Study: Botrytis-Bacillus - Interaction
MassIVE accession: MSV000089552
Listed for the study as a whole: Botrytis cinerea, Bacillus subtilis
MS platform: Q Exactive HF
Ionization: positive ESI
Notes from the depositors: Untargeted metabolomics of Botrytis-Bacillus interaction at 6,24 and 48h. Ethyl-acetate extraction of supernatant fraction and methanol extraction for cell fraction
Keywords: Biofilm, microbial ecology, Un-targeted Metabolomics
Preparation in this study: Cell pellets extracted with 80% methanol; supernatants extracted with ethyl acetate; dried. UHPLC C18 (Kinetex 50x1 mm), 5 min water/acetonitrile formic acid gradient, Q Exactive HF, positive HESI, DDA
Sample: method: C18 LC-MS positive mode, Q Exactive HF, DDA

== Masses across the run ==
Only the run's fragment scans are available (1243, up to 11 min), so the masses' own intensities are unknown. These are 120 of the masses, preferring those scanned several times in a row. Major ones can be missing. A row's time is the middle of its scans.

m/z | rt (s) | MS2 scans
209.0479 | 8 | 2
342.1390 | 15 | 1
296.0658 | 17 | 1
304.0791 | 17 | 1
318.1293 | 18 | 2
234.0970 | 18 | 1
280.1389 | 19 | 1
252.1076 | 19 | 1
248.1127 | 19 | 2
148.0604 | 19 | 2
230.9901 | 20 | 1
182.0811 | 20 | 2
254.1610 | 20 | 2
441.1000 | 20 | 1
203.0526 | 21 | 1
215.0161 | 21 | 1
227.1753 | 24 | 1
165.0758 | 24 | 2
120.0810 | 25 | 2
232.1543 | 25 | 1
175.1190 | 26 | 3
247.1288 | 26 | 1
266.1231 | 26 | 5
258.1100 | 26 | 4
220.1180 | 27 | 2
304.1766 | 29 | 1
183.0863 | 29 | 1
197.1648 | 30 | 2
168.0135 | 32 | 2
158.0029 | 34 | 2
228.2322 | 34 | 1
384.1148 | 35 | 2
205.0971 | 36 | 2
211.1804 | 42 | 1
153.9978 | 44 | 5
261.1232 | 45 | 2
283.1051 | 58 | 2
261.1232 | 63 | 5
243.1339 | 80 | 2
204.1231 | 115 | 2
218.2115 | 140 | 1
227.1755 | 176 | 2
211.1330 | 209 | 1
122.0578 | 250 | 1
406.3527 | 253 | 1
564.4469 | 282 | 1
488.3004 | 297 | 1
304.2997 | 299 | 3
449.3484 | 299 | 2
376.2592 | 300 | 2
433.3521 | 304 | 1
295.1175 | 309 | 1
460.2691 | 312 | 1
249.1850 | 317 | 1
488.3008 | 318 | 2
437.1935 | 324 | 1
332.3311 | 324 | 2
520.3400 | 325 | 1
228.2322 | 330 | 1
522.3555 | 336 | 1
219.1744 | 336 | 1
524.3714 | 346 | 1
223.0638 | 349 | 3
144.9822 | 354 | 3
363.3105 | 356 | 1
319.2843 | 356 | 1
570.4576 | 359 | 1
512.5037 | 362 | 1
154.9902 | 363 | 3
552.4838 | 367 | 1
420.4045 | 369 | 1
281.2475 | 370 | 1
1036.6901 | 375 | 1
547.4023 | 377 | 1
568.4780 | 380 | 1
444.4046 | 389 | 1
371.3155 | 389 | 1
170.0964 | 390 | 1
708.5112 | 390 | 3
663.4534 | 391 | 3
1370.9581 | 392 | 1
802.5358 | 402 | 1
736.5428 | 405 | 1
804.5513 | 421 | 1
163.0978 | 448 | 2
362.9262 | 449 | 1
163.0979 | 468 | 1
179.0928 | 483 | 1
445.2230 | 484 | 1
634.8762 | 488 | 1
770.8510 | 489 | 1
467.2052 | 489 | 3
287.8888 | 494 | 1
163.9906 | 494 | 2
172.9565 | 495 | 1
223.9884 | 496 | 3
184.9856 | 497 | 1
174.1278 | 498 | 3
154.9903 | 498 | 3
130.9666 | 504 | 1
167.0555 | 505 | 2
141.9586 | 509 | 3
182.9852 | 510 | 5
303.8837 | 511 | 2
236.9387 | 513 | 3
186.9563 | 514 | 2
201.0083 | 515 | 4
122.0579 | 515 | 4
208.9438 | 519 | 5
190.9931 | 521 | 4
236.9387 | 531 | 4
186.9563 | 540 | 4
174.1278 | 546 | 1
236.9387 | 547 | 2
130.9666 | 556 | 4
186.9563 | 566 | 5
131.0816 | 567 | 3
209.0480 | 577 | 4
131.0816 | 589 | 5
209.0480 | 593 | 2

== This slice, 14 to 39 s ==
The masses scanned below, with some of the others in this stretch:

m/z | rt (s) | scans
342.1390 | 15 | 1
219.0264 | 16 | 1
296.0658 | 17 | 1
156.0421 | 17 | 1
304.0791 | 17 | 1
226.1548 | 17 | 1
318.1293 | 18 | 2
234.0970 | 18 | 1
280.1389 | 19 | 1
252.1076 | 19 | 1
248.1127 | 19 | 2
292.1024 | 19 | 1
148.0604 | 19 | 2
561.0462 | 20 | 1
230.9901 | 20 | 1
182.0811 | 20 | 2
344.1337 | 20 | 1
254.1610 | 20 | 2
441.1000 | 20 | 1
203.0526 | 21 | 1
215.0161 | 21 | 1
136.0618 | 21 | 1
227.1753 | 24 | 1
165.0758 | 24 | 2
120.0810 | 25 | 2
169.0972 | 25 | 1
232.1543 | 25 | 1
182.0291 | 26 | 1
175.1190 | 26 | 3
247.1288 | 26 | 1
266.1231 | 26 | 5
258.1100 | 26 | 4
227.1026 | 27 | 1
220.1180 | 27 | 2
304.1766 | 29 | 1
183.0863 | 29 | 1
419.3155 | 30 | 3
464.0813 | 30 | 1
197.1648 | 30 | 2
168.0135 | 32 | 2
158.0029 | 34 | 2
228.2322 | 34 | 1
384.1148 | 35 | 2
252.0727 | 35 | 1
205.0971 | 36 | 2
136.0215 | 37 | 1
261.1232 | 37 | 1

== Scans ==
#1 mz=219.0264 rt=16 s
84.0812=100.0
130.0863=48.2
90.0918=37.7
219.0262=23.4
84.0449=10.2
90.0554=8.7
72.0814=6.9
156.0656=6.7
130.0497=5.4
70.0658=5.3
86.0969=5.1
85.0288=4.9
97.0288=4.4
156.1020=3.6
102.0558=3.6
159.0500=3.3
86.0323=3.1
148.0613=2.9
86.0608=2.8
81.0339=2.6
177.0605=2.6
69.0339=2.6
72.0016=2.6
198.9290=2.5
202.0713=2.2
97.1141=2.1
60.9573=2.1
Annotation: Fragments with one fitting formula: 130.0497 C5H8NO3+, 90.0554 C3H8NO2+, 84.0449 C4H6NO+. Formula: undetermined. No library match.

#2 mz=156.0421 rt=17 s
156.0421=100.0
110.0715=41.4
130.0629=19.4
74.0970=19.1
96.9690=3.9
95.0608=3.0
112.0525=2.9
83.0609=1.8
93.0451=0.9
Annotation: Ion formula C8H7NNaO+; adduct and structure open. This ion alone may not settle the call.

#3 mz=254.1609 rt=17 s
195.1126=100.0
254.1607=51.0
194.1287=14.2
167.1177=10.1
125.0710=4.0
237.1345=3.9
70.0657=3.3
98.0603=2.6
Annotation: Assigned product ions: 195.1126 C10H15N2O2+, 194.1287 C10H16N3O+, 167.1177 C9H15N2O+. Tentatively Verpacamide A, NC(N)=NCCCC1NC(=O)C2CCCN2C1=O or a related isomer (C11H19N5O2, [M+H]+). Estimated probability 0.60. Likely class: Carboxylic acids and derivatives.

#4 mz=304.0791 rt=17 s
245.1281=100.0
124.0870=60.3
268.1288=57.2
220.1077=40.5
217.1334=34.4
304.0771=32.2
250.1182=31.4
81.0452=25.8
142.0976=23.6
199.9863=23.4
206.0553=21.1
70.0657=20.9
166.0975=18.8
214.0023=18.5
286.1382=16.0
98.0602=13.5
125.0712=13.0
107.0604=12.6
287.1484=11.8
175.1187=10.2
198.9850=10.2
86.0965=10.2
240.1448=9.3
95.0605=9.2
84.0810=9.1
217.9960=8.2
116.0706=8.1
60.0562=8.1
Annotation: Ion formula C10H19KNO7+; adduct and structure open. This ion alone may not settle the call.

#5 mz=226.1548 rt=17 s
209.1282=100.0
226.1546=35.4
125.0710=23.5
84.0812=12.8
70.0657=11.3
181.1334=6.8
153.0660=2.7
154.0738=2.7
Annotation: Mass differences fit NH3 to 209.1282. Assigned ions: 209.1282 C11H17N2O2+, 125.0710 C6H9N2O+. Likely formula C11H19N3O2 ([M+H]+, ion C11H20N3O2+). Estimated probability 0.82. Likely class: Carboxylic acids and derivatives.

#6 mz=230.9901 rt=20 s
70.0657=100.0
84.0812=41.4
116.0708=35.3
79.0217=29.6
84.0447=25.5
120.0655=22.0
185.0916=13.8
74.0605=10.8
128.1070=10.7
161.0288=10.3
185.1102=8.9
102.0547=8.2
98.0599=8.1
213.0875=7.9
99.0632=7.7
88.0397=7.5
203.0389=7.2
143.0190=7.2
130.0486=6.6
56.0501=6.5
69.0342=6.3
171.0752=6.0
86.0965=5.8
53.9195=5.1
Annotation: Formula: undetermined. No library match.

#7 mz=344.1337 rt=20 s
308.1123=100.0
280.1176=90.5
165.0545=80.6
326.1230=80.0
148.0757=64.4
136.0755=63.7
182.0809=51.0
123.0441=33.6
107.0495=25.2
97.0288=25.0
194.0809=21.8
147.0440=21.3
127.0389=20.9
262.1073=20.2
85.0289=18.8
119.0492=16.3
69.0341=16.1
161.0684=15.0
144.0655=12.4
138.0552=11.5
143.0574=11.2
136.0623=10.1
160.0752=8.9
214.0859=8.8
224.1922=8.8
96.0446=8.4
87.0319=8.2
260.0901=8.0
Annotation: Mass differences fit H2O to 326.1230, 2 H2O to 308.1123, CH2O2 + H2O to 280.1176, C6H10O5 to 182.0809. Ion formula C15H22NO8+; adduct and structure open. Estimated probability 1.00. Likely class: Carboxylic acids and derivatives.

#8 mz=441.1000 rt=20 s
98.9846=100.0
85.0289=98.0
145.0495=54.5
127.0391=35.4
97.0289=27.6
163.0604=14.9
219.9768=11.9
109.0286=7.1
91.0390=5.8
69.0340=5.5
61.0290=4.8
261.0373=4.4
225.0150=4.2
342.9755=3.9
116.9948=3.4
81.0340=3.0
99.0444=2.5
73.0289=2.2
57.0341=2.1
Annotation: Likely formula C12H25O15P ([M+H]+, ion C12H26O15P+). Estimated probability 0.86.

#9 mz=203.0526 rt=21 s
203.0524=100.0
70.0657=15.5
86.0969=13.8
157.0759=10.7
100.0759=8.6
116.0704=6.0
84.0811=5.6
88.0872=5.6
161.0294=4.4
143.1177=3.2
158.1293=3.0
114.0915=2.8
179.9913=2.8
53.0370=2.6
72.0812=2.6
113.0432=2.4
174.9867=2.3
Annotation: Fragments with one fitting formula: 157.0759 C10H9N2+. Formula: undetermined. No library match.

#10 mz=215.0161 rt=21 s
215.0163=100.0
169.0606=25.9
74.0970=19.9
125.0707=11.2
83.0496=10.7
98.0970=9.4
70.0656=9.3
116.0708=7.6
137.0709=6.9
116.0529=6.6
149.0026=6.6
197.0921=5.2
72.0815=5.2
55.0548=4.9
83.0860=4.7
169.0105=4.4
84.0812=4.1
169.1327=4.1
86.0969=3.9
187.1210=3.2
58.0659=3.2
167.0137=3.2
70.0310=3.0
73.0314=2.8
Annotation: Reads as inorganic or metal-containing ion. This scan alone may not settle the call. Estimated probability 0.78.

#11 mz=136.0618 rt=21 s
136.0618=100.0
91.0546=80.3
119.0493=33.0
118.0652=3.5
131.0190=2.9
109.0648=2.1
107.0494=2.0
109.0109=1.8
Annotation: Ion formula C5H6N5+; adduct and structure open.

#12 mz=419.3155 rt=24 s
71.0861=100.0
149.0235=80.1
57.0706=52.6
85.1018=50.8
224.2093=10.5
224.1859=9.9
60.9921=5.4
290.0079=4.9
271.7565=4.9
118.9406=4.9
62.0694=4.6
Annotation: Fragment formulas: 149.0235 C8H5O3+, 85.1018 C6H13+, 71.0861 C5H11+, 57.0706 C4H9+. Likely formula C26H42O4 ([M+H]+, ion C26H43O4+). Estimated probability 0.96. Likely class: Benzene and substituted derivatives.

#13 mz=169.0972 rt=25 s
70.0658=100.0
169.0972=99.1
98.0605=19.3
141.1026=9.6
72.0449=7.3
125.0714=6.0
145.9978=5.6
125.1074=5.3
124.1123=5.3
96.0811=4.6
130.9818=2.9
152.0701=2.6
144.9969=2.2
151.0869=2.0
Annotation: Fragments: 141.1026 C7H13N2O+, 98.0605 C5H8NO+, 72.0449 C3H6NO+, 70.0658 C4H8N+. Likely Cyclo(-Ala-Pro), CC1N=C(O)C2CCCN2C1=O (C8H12N2O2, [M+H]+). Estimated probability 0.70. Likely class: Carboxylic acids and derivatives.
Possible structures for C8H12N2O2 [M+H]+ (probability): Cyclo(-Ala-Pro), CC1N=C(O)C2CCCN2C1=O 0.70; other 0.30

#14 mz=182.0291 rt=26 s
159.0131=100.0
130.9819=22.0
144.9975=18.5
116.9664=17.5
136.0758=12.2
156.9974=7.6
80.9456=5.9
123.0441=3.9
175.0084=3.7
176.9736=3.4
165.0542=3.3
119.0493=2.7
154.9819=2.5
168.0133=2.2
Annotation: Reads as inorganic or metal-containing ion. This scan alone may not settle the call. Estimated probability 0.78.

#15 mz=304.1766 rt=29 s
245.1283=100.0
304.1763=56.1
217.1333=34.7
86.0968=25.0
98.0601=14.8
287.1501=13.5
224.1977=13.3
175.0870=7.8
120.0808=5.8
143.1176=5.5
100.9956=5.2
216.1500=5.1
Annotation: Mass differences fit NH3 to 287.1501. Assigned ions: 245.1283 C14H17N2O2+, 217.1333 C13H17N2O+. [M+H]+ of C15H21N5O2; probably N=C(N)NCCCC1NC(=O)C(Cc2ccccc2)NC1=O or a near isomer. Estimated probability 0.73. Likely class: Carboxylic acids and derivatives.

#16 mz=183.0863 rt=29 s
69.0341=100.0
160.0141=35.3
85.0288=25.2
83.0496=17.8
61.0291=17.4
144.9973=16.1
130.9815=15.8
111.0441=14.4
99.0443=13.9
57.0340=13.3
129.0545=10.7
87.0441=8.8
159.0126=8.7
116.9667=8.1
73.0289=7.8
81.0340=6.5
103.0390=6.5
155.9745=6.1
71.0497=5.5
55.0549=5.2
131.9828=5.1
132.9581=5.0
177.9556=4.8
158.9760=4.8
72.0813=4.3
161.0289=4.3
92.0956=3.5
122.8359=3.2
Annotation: Mass differences fit 3 H2O to 129.0545. Fragment formulas: 85.0288 C4H5O2+, 69.0341 C4H5O+. Tentatively Mannitol, OCC(O)C(O)C(O)C(O)CO or a related isomer (C6H14O6, [M+H]+). Estimated probability 0.67.

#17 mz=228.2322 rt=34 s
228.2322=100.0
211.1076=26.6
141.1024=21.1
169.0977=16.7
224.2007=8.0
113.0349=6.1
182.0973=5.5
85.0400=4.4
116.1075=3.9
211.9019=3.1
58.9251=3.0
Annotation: Ion formula probably C14H30NO+. This scan alone may not settle the call.

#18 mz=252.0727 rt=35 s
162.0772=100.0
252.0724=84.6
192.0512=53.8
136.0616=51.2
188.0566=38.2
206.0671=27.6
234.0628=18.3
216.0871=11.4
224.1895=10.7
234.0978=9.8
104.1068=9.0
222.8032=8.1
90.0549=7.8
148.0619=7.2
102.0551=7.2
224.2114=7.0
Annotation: Mass differences fit H2O to 234.0628, CH2O2 to 206.0671, C2H4O2 to 192.0512, CH2O2 + H2O to 188.0566. Peaks explained: 206.0671 C8H8N5O2+, 192.0512 C7H6N5O2+, 188.0566 C8H6N5O+, 162.0772 C7H8N5+. Tentatively 2-(9H-purin-6-ylamino)butanedioic acid, O=C(O)CC(Nc1ncnc2[nH]cnc12)C(=O)O (C9H9N5O4, [M+H]+). Estimated probability 0.69. Likely class: Carboxylic acids and derivatives.
Possible structures for C9H9N5O4 [M+H]+ (probability): 2-(9H-purin-6-ylamino)butanedioic acid, O=C(O)CC(Nc1ncnc2[nH]cnc12)C(=O)O 0.69; other 0.31

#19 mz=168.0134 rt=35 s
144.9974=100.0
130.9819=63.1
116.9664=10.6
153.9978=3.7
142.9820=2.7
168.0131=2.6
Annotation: Reads as inorganic or metal-containing ion. This scan alone may not settle the call. Estimated probability 0.78.

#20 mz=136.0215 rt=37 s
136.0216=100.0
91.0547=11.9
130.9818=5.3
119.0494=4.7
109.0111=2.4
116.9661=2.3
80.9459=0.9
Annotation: Mass differences fit HCN to 109.0111. Ion formula probably C7H6NS+.

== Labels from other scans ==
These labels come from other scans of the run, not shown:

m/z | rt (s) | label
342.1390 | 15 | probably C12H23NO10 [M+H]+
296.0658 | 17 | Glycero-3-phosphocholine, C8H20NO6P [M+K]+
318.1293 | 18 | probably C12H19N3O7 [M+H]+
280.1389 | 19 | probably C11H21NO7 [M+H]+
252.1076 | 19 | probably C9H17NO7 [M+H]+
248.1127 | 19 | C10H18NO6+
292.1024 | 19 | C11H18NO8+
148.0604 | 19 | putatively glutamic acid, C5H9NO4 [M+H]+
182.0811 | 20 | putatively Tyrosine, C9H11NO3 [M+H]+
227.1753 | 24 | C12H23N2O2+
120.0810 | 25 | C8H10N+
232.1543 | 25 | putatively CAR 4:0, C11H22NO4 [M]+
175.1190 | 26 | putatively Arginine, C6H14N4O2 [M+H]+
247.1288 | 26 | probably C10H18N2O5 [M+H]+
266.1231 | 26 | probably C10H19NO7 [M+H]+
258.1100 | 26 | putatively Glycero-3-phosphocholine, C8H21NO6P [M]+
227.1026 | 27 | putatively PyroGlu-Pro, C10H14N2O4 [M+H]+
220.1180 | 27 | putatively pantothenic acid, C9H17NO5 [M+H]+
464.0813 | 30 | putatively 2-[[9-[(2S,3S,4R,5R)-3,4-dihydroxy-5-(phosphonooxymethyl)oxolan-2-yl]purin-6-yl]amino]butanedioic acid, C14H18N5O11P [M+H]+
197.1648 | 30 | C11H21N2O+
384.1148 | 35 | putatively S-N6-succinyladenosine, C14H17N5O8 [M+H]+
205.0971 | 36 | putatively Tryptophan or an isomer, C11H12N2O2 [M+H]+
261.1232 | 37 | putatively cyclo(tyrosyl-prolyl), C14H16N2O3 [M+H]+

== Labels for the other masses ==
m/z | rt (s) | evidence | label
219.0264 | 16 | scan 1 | not assigned
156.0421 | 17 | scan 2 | probably C8H7NNaO+
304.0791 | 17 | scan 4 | probably C10H19KNO7+
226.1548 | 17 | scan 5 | probably C11H19N3O2 [M+H]+
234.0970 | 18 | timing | probably [M+H-H2O]+ of the molecule that gives 252.1076 (C9H17NO7)
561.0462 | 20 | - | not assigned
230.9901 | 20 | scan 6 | not assigned
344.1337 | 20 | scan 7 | C15H22NO8+
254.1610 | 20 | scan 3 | tentatively Verpacamide A or an isomer, C11H19N5O2 [M+H]+
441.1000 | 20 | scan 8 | probably C12H25O15P [M+H]+
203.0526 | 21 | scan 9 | not assigned
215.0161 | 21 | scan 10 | probably an inorganic or metal-containing ion
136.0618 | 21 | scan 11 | probably C5H6N5+
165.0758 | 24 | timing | probably [M+H-H2O]+ of the molecule that gives 183.0863 (tentatively Mannitol or an isomer)
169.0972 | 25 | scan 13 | likely Cyclo(-Ala-Pro), C8H12N2O2 [M+H]+
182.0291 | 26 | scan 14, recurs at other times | probably an inorganic or metal-containing ion (perhaps background, or a peak's tail)
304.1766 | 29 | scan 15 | likely N=C(N)NCCCC1NC(=O)C(Cc2ccccc2)NC1=O or an isomer, C15H21N5O2 [M+H]+
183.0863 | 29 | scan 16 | tentatively Mannitol or an isomer, C6H14O6 [M+H]+
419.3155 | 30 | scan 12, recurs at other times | probably C26H42O4 [M+H]+ (perhaps background, or a peak's tail)
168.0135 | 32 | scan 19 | probably an inorganic or metal-containing ion
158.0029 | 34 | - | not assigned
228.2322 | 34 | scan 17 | tentatively C14H30NO+
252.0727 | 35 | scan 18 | tentatively 2-(9H-purin-6-ylamino)butanedioic acid, C9H9N5O4 [M+H]+
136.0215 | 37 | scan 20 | tentatively C7H6NS+

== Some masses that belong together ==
- At 19 s, 2 masses probably come from one molecule, C9H17NO7: 252.1076 [M+H]+ and 234.0970 [M+H-H2O]+.
- At 29 s, 2 masses probably come from one molecule, tentatively Mannitol or an isomer (C6H14O6): 183.0863 [M+H]+ and 165.0758 [M+H-H2O]+.